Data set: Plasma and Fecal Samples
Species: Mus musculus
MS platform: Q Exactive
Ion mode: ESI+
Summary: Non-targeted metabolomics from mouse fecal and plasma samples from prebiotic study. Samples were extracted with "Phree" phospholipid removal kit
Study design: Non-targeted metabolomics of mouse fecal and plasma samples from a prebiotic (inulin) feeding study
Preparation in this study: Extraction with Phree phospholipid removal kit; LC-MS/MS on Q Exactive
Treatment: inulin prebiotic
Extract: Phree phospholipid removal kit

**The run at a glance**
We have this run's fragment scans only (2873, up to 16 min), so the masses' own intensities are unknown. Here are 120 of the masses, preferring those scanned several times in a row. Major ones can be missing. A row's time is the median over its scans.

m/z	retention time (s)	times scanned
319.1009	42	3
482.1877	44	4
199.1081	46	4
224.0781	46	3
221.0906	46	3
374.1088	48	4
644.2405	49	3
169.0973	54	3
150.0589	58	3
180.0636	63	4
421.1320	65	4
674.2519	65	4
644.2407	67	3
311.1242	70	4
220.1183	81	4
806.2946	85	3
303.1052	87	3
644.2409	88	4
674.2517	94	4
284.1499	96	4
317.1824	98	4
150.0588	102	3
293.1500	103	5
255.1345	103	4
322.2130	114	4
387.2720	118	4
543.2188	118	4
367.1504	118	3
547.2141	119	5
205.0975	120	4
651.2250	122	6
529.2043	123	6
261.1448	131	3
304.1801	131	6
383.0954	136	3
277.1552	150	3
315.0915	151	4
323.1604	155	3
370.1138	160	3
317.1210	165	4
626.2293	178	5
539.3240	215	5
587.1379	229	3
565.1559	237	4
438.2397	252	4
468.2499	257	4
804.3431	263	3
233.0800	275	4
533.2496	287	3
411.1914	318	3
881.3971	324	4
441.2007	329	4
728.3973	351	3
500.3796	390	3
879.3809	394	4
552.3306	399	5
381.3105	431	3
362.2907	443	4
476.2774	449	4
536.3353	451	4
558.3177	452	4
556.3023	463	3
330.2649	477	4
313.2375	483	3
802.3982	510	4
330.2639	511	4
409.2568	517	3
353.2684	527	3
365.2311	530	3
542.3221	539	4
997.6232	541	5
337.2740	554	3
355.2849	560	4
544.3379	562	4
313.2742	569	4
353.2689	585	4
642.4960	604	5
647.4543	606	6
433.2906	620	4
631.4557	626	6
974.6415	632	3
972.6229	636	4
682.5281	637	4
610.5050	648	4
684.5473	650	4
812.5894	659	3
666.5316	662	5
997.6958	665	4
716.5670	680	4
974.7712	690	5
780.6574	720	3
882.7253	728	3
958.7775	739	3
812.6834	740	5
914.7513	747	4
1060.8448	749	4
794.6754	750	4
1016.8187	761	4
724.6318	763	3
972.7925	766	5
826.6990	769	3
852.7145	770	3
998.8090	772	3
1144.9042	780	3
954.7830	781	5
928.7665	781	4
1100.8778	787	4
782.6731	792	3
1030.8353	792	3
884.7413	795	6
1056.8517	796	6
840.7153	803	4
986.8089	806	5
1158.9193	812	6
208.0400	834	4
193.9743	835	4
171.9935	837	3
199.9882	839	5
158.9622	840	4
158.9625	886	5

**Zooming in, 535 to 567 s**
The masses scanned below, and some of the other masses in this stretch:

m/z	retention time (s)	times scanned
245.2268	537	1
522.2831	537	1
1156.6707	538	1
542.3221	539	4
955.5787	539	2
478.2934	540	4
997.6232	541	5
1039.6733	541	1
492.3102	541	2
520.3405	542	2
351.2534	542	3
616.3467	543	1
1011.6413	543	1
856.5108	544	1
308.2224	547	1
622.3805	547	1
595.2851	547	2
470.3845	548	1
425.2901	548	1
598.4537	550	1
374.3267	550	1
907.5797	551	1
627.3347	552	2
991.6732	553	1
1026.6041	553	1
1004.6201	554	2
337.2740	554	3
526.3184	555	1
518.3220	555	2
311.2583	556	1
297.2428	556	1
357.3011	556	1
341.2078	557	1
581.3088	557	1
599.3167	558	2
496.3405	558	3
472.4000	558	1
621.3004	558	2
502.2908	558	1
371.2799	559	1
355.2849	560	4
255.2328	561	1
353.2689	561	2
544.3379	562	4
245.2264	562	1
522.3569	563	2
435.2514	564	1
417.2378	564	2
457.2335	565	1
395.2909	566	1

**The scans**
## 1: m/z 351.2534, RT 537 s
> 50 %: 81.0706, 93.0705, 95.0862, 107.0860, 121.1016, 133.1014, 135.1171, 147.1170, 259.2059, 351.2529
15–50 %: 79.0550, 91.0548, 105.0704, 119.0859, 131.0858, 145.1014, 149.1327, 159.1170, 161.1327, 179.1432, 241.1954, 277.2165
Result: Likely formula C21H34O4 ([M+H]+, ion C21H35O4+).
Fragment ions: 351.2529 C21H35O4+ (precursor) | 277.2165 C18H29O2+ (C3H6O2 lost) | 259.2059 C18H27O+ (C3H8O3 lost) | 241.1954 C18H25+ | 179.1432 C12H19O+ (C9H16O3 lost) | 161.1327 C12H17+ (C9H18O4 lost) | 159.1170 C12H15+ (C9H20O4 lost) | 149.1327 C11H17+ | 147.1170 C11H15+ | 145.1014 C11H13+ | 135.1171 C10H15+ | 133.1014 C10H13+ | 131.0858 C10H11+ | 121.1016 C9H13+ | 119.0859 C9H11+ | 107.0860 C8H11+ | 105.0704 C8H9+ | 95.0862 C7H11+ | 93.0705 C7H9+ | 91.0548 C7H7+ | 81.0706 C6H9+ | 79.0550 C6H7+

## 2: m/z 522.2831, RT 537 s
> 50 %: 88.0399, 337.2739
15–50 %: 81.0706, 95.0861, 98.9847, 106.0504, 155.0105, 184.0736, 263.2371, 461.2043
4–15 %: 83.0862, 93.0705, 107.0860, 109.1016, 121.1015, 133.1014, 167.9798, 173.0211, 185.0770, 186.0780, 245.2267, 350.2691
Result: Tentatively the lipid LPS 18:2 (C24H44NO9P, [M+H]+).
Fragment ions: 350.2691 C21H36NO3+ (C3H9O6P lost) | 337.2739 C21H37O3+ (C3H8NO6P lost) | 263.2371 C18H31O+ | 245.2267 C18H29+ | 184.0736 C5H15NO4P+ | 173.0211 C3H10O6P+ | 155.0105 C3H8O5P+ | 133.1014 C10H13+ | 121.1015 C9H13+ | 109.1016 C8H13+ | 107.0860 C8H11+ | 106.0504 C3H8NO3+ | 98.9847 H4O4P+ | 95.0861 C7H11+ | 93.0705 C7H9+ | 88.0399 C3H6NO2+ | 83.0862 C6H11+ | 81.0706 C6H9+

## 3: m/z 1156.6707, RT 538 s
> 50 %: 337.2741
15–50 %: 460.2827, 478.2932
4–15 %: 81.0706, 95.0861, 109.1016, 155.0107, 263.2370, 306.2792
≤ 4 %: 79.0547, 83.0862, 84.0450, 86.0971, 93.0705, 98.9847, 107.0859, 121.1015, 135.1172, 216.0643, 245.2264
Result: Fragments with one fitting formula: 95.0861 C7H11+, 81.0706 C6H9+.

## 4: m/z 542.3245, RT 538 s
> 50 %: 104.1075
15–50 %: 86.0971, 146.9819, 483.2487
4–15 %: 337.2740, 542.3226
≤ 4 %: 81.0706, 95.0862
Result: Likely formula C26H50NO7P ([M+Na]+, ion C26H50NNaO7P+). Likely class: Glycerophospholipids.
Fragment ions: 542.3226 C26H50NNaO7P+ (precursor) | 483.2487 C23H41NaO7P+ (C3H9N lost) | 337.2740 C21H37O3+ | 146.9819 C2H5NaO4P+ | 104.1075 C5H14NO+ | 86.0971 C5H12N+

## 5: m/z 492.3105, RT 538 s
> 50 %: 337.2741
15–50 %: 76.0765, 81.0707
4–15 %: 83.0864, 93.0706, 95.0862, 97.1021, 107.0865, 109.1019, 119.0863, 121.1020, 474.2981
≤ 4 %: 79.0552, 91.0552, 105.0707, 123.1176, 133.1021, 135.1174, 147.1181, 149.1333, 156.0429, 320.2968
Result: Tentative formulas, best first: C31H42NO4+ 0.66; C24H47NO7P+ 0.32. Under C31H42NO4+: fragments: 337.2741 C21H37O3+, 121.1020 C9H13+, 119.0863 C9H11+, 109.1019 C8H13+, 107.0865 C8H11+, 97.1021 C7H13+, 95.0862 C7H11+, 93.0706 C7H9+, 83.0864 C6H11+, 81.0707 C6H9+, 76.0765 C3H10NO+. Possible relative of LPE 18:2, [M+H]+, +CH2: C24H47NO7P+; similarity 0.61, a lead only.

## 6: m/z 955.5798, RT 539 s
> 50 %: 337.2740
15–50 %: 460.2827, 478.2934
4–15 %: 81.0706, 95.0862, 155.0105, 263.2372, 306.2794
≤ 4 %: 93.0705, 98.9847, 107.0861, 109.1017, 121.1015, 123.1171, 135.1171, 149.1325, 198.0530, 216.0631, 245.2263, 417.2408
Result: Best ion formula, uncertain: C46H89N2O14P2+. Likely class: Glycerophospholipids.
Fragment ions: 478.2934 C23H45NO7P+ | 460.2827 C23H43NO6P+ | 337.2740 C21H37O3+ | 306.2794 C20H36NO+ | 263.2372 C18H31O+ | 155.0105 C3H8O5P+ | 95.0862 C7H11+ | 81.0706 C6H9+

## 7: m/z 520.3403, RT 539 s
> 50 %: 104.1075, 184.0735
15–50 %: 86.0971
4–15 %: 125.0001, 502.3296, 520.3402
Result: Elutes with scan 4, and the two masses fit one molecule, C26H50NO7P, as [M+Na]+ there and [M+H]+ here. lysophosphatidylcholine; LPC 18:2; C26H50NO7P; [M+H]+. Double-bond position and branching are not determined.
Fragment ions: 520.3402 C26H51NO7P+ (precursor) | 502.3296 C26H49NO6P+ (H2O lost) | 184.0735 C5H15NO4P+ | 125.0001 C2H6O4P+ | 104.1075 C5H14NO+ | 86.0971 C5H12N+

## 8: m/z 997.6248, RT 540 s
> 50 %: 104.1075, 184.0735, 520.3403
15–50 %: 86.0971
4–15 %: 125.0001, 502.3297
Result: Fragments with one fitting formula: 104.1075 C5H14NO+, 86.0971 C5H12N+. Often a marker: 104.1075 (choline); isomers are possible.

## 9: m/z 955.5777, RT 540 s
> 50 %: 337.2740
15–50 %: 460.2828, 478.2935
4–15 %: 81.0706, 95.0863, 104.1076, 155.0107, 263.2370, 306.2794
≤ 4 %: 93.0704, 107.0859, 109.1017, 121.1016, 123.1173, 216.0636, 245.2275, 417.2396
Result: Best ion formula, uncertain: C46H89N2O14P2+. Likely class: Glycerophospholipids.
Fragment ions: 478.2935 C23H45NO7P+ | 460.2828 C23H43NO6P+ | 337.2740 C21H37O3+ | 306.2794 C20H36NO+ | 263.2370 C18H31O+ | 155.0107 C3H8O5P+ | 104.1076 C5H14NO+ | 95.0863 C7H11+ | 81.0706 C6H9+

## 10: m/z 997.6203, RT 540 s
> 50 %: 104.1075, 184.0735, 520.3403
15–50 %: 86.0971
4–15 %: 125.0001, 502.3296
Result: Fragments with one fitting formula: 104.1075 C5H14NO+, 86.0971 C5H12N+. Often a marker: 104.1075 (choline); isomers are possible.

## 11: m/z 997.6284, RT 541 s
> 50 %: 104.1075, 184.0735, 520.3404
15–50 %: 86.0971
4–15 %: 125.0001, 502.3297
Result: Fragments with one fitting formula: 104.1075 C5H14NO+, 86.0971 C5H12N+. Often a marker: 104.1075 (choline); isomers are possible.

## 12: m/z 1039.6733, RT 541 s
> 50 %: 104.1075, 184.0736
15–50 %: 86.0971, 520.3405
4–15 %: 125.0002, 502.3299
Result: Appears at about the same time as scan 7, and the two masses fit one molecule, C26H50NO7P, as [M+H]+ there and [2M+H]+ here. So this ion is probably C52H101N2O14P2+.
Fragment ions: 502.3299 C26H49NO6P+ | 184.0736 C5H15NO4P+ | 125.0002 C2H6O4P+ | 104.1075 C5H14NO+ | 86.0971 C5H12N+

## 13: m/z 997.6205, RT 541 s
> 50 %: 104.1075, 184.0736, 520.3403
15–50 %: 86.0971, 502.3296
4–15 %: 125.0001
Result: Fragments with one fitting formula: 104.1075 C5H14NO+, 86.0971 C5H12N+. Often a marker: 104.1075 (choline); isomers are possible.

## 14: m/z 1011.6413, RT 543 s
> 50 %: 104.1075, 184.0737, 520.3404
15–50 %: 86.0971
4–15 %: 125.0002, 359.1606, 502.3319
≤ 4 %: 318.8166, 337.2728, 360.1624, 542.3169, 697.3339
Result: Likely the lipid LPE 20:2 (C25H48NO7P, [2M+H]+). Another ion of the same compound would help confirm this.
Fragment ions: 184.0737 C5H15NO4P+ | 125.0002 C2H6O4P+ | 104.1075 C5H14NO+ | 86.0971 C5H12N+

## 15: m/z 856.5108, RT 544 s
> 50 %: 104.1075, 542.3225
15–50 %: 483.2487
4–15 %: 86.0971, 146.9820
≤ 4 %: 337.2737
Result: Fragments with one fitting formula: 104.1075 C5H14NO+, 86.0971 C5H12N+. Often a marker: 104.1075 (choline); isomers are possible.

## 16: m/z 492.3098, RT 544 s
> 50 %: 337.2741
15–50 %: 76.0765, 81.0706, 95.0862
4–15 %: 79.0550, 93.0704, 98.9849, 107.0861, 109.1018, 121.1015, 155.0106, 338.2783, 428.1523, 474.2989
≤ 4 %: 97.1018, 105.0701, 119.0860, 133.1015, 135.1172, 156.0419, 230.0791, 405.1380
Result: Tentative formulas, best first: C24H47NO7P+ 0.81. If right, neutral C24H46NO7P, [M+H]+. Under C24H47NO7P+: assigned product ions: 474.2989 C24H45NO6P+, 337.2741 C21H37O3+, 155.0106 C3H8O5P+, 121.1015 C9H13+, 109.1018 C8H13+, 107.0861 C8H11+, 98.9849 H4O4P+, 95.0862 C7H11+, 93.0704 C7H9+, 81.0706 C6H9+, 79.0550 C6H7+, 76.0765 C3H10NO+. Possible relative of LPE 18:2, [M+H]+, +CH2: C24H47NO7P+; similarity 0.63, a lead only.

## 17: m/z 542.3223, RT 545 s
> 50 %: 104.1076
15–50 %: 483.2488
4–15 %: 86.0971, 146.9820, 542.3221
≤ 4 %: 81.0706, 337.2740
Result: Comes out with scan 7, and together they fit one molecule, C26H50NO7P, as [M+H]+ there and [M+Na]+ here. That would make the ion C26H50NNaO7P+.
Fragment ions: 542.3221 C26H50NNaO7P+ (precursor) | 483.2488 C23H41NaO7P+ (C3H9N lost) | 146.9820 C2H5NaO4P+ | 104.1076 C5H14NO+ | 86.0971 C5H12N+

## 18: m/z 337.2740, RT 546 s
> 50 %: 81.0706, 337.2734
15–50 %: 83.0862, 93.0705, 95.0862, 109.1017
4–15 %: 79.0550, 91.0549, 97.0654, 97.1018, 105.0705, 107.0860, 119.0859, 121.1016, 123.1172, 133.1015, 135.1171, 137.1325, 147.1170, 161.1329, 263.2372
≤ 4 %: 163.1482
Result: Composition C21H37O3+; not identified further.
Fragment ions: 337.2734 C21H37O3+ (precursor) | 263.2372 C18H31O+ (C3H6O2 lost) | 163.1482 C12H19+ (C9H18O3 lost) | 161.1329 C12H17+ (C9H20O3 lost) | 147.1170 C11H15+ (C10H22O3 lost) | 137.1325 C10H17+ | 135.1171 C10H15+ | 133.1015 C10H13+ | 123.1172 C9H15+ | 121.1016 C9H13+ | 119.0859 C9H11+ | 109.1017 C8H13+ | 107.0860 C8H11+ | 105.0705 C8H9+ | 97.1018 C7H13+ | 97.0654 C6H9O+ | 95.0862 C7H11+ | 93.0705 C7H9+ | 91.0549 C7H7+ | 83.0862 C6H11+ | 81.0706 C6H9+ | 79.0550 C6H7+

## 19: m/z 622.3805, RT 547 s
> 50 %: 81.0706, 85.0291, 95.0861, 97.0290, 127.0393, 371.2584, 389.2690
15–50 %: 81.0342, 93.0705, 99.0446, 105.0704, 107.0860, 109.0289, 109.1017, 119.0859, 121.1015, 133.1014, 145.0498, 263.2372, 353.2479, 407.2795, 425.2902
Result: [M+NH4]+ of C30H52O12; a weak lead is CCCCCC=CCC=CCCCCCCCC(=O)OCC1(OC2OC(CO)C(O)C(O)C2O)OC(CO)C(O)C1O or something close to it.
Fragment ions: 425.2902 C24H41O6+ (C6H15NO6 lost) | 263.2372 C18H31O+ | 145.0498 C6H9O4+ | 133.1014 C10H13+ | 127.0393 C6H7O3+ | 121.1015 C9H13+ | 119.0859 C9H11+ | 109.1017 C8H13+ | 109.0289 C6H5O2+ | 107.0860 C8H11+ | 105.0704 C8H9+ | 99.0446 C5H7O2+ | 97.0290 C5H5O2+ | 95.0861 C7H11+ | 93.0705 C7H9+ | 85.0291 C4H5O2+ | 81.0706 C6H9+ | 81.0342 C5H5O+

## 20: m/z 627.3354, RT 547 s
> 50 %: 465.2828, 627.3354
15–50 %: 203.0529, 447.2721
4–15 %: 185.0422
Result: Appears at about the same time as scan 19, and the two masses fit one molecule, C30H52O12, as [M+NH4]+ there and [M+Na]+ here. That would make the ion C30H52NaO12+.
Possible structures for C30H52O12 [M+Na]+ (probability): CCCCCC=CCC=CCCCCCCCC(=O)OCC1(OC2OC(CO)C(O)C(O)C2O)OC(CO)C(O)C1O, p=17% | CCCCCC=CCC=CCCCCCCCC(=O)OCC1OC(CO)(OC2OC(CO)C(O)C(O)C2O)C(O)C1O, p=5% | CCCCCC=CCC=CCCCCCCCC(=O)C1(O)C(O)C(CO)OC(OC2(CO)OC(CO)C(O)C2O)C1O, p=4% | CCCCCC=CCC=CCCCCCCCC(=O)OCC1OC(OC2(CO)OC(CO)C(O)C2O)C(O)C(O)C1O, p=4% | CCCCCC=CCC=CCCCCCCCC(=O)OC1C(O)C(CO)OC1(CO)OC1OC(CO)C(O)C(O)C1O, p=3% | not listed, p=67%
Fragment ions: 627.3354 C30H52NaO12+ (precursor) | 465.2828 C24H42NaO7+ (C6H10O5 lost) | 447.2721 C24H40NaO6+ (C6H12O6 lost) | 203.0529 C6H12NaO6+ | 185.0422 C6H10NaO5+

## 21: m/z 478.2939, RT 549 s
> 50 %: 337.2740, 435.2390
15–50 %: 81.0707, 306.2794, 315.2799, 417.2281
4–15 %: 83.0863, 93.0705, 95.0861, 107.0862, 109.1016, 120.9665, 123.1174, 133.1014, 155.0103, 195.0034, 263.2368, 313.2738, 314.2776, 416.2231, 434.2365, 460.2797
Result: Level 3: LPE 18:2 | C23H44NO7P | [M+H]+. Double-bond position and branching are not determined.
Fragment ions: 417.2281 C20H36NO6P+• | 337.2740 C21H37O3+ (C2H8NO4P lost) | 313.2738 C19H37O3+ (C4H8NO4P lost) | 306.2794 C20H36NO+ (C3H9O6P lost) | 263.2368 C18H31O+ | 155.0103 C3H8O5P+ | 133.1014 C10H13+ | 123.1174 C9H15+ | 109.1016 C8H13+ | 107.0862 C8H11+ | 95.0861 C7H11+ | 93.0705 C7H9+ | 83.0863 C6H11+ | 81.0707 C6H9+

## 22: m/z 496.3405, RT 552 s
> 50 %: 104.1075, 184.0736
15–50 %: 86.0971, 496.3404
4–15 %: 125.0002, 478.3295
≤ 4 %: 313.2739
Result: Lipid: LPC 16:0 (C24H50NO7P, [M+H]+). The spectrum gives chain length, not branching or attachment site.
Fragment ions: 496.3404 C24H51NO7P+ (precursor) | 478.3295 C24H49NO6P+ (H2O lost) | 184.0736 C5H15NO4P+ | 125.0002 C2H6O4P+ | 104.1075 C5H14NO+ | 86.0971 C5H12N+

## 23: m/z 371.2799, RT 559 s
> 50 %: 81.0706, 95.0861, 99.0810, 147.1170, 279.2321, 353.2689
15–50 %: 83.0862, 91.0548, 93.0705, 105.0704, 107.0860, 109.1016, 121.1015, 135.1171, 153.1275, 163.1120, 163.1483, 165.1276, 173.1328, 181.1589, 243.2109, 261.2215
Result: Likely the lipid MG 18:2;O (C21H38O5, [M+H]+).
Fragment ions: 353.2689 C21H37O4+ (H2O lost) | 279.2321 C18H31O2+ (C3H8O3 lost) | 261.2215 C18H29O+ | 243.2109 C18H27+ | 181.1589 C12H21O+ (C9H18O4 lost) | 173.1328 C13H17+ | 165.1276 C11H17O+ | 163.1483 C12H19+ | 163.1120 C11H15O+ | 153.1275 C10H17O+ | 147.1170 C11H15+ | 135.1171 C10H15+ | 121.1015 C9H13+ | 109.1016 C8H13+ | 107.0860 C8H11+ | 105.0704 C8H9+ | 99.0810 C6H11O+ | 95.0861 C7H11+ | 93.0705 C7H9+ | 91.0548 C7H7+ | 83.0862 C6H11+ | 81.0706 C6H9+

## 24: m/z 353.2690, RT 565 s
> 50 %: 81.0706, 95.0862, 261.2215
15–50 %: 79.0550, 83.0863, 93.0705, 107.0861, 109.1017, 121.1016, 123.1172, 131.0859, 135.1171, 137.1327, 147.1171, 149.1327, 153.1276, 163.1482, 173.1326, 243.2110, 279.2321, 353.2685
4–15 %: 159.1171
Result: Appears at about the same time as scan 23, and the two masses fit one molecule, C21H38O5, as [M+H]+ there and [M+H-H2O]+ here. From this scan alone: Tentatively the lipid MG 18:3 (C21H36O4, [M+H]+).
Fragment ions: 353.2685 C21H37O4+ (precursor) | 279.2321 C18H31O2+ (C3H6O2 lost) | 261.2215 C18H29O+ (C3H8O3 lost) | 243.2110 C18H27+ | 173.1326 C13H17+ | 163.1482 C12H19+ (C9H18O4 lost) | 159.1171 C12H15+ | 153.1276 C10H17O+ | 149.1327 C11H17+ | 147.1171 C11H15+ | 137.1327 C10H17+ | 135.1171 C10H15+ | 131.0859 C10H11+ | 123.1172 C9H15+ | 121.1016 C9H13+ | 109.1017 C8H13+ | 107.0861 C8H11+ | 95.0862 C7H11+ | 93.0705 C7H9+ | 83.0863 C6H11+ | 81.0706 C6H9+ | 79.0550 C6H7+

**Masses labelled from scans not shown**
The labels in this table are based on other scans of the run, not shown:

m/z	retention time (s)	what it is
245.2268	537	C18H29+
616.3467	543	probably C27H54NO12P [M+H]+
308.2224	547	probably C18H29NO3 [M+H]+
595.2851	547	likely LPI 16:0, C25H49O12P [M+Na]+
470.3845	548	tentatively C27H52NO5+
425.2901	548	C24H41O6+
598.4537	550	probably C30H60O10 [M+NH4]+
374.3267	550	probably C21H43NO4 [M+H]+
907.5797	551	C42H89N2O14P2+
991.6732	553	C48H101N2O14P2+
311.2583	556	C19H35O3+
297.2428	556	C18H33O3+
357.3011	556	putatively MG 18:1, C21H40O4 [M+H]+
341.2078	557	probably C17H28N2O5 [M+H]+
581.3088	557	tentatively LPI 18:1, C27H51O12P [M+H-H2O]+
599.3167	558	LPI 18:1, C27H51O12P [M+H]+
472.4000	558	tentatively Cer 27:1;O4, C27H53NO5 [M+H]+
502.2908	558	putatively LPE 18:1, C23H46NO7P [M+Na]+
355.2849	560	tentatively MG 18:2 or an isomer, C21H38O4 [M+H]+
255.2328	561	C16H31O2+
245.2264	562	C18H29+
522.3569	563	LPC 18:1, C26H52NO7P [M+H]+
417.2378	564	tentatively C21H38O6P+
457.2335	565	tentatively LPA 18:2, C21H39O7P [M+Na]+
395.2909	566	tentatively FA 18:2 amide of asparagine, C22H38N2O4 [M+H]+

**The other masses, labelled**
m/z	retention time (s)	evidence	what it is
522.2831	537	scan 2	tentatively LPS 18:2, C24H44NO9P [M+H]+
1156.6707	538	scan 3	unassigned
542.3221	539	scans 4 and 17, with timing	probably [M+Na]+ of the molecule that gives 520.3405 (LPC 18:2)
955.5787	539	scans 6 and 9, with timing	probably [2M+H]+ of the molecule that gives 478.2934 (LPE 18:2)
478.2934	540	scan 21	LPE 18:2, C23H44NO7P [M+H]+
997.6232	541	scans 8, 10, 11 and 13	unassigned
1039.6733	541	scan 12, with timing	probably [2M+H]+ of the molecule that gives 520.3405 (LPC 18:2)
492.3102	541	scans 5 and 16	unassigned
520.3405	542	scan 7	LPC 18:2, C26H50NO7P [M+H]+
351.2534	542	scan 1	probably C21H34O4 [M+H]+
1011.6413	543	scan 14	likely LPE 20:2, C25H48NO7P [2M+H]+
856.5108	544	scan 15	unassigned
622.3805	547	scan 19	tentatively CCCCCC=CCC=CCCCCCCCC(=O)OCC1(OC2OC(CO)C(O)C(O)C2O)OC(CO)C(O)C1O or an isomer, C30H52O12 [M+NH4]+
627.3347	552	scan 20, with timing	probably [M+Na]+ of the molecule that gives 622.3805 (C30H52O12)
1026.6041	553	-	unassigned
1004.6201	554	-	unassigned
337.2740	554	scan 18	C21H37O3+
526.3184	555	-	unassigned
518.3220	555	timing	probably [M+Na]+ of the molecule that gives 496.3405 (LPC 16:0)
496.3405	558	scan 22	LPC 16:0, C24H50NO7P [M+H]+
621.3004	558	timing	probably [M+Na]+ of the molecule that gives 599.3167 (LPI 18:1)
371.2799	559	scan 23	likely MG 18:2;O, C21H38O5 [M+H]+
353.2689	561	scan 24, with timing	tentatively MG 18:3, C21H36O4 [M+H]+, though it may just be [M+H-H2O]+ of the molecule that gives 371.2799 (likely MG 18:2;O)
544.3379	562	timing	probably [M+Na]+ of the molecule that gives 522.3569 (LPC 18:1)
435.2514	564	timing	probably [M+H]+ of the molecule that gives 457.2335 (tentatively LPA 18:2)

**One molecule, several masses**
- At 540 s, 2 masses probably come from one molecule, LPE 18:2 (C23H44NO7P): 478.2934 [M+H]+ and 955.5787 [2M+H]+.
- At 542 s, 3 masses probably come from one molecule, LPC 18:2 (C26H50NO7P): 520.3405 [M+H]+, 542.3221 [M+Na]+ and 1039.6733 [2M+H]+.
- At 547 s, 2 masses probably come from one molecule, tentatively CCCCCC=CCC=CCCCCCCCC(=O)OCC1(OC2OC(CO)C(O)C(O)C2O)OC(CO)C(O)C1O or an isomer (C30H52O12): 622.3805 [M+NH4]+ and 627.3347 [M+Na]+.
- At 558 s, 2 masses probably come from one molecule, LPI 18:1 (C27H51O12P): 599.3167 [M+H]+ and 621.3004 [M+Na]+.
- At 558 s, 2 masses probably come from one molecule, LPC 16:0 (C24H50NO7P): 496.3405 [M+H]+ and 518.3220 [M+Na]+.
- At 563 s, 2 masses probably come from one molecule, LPC 18:1 (C26H52NO7P): 522.3569 [M+H]+ and 544.3379 [M+Na]+.
- At 565 s, 2 masses probably come from one molecule, tentatively LPA 18:2 (C21H39O7P): 457.2335 [M+Na]+ and 435.2514 [M+H]+.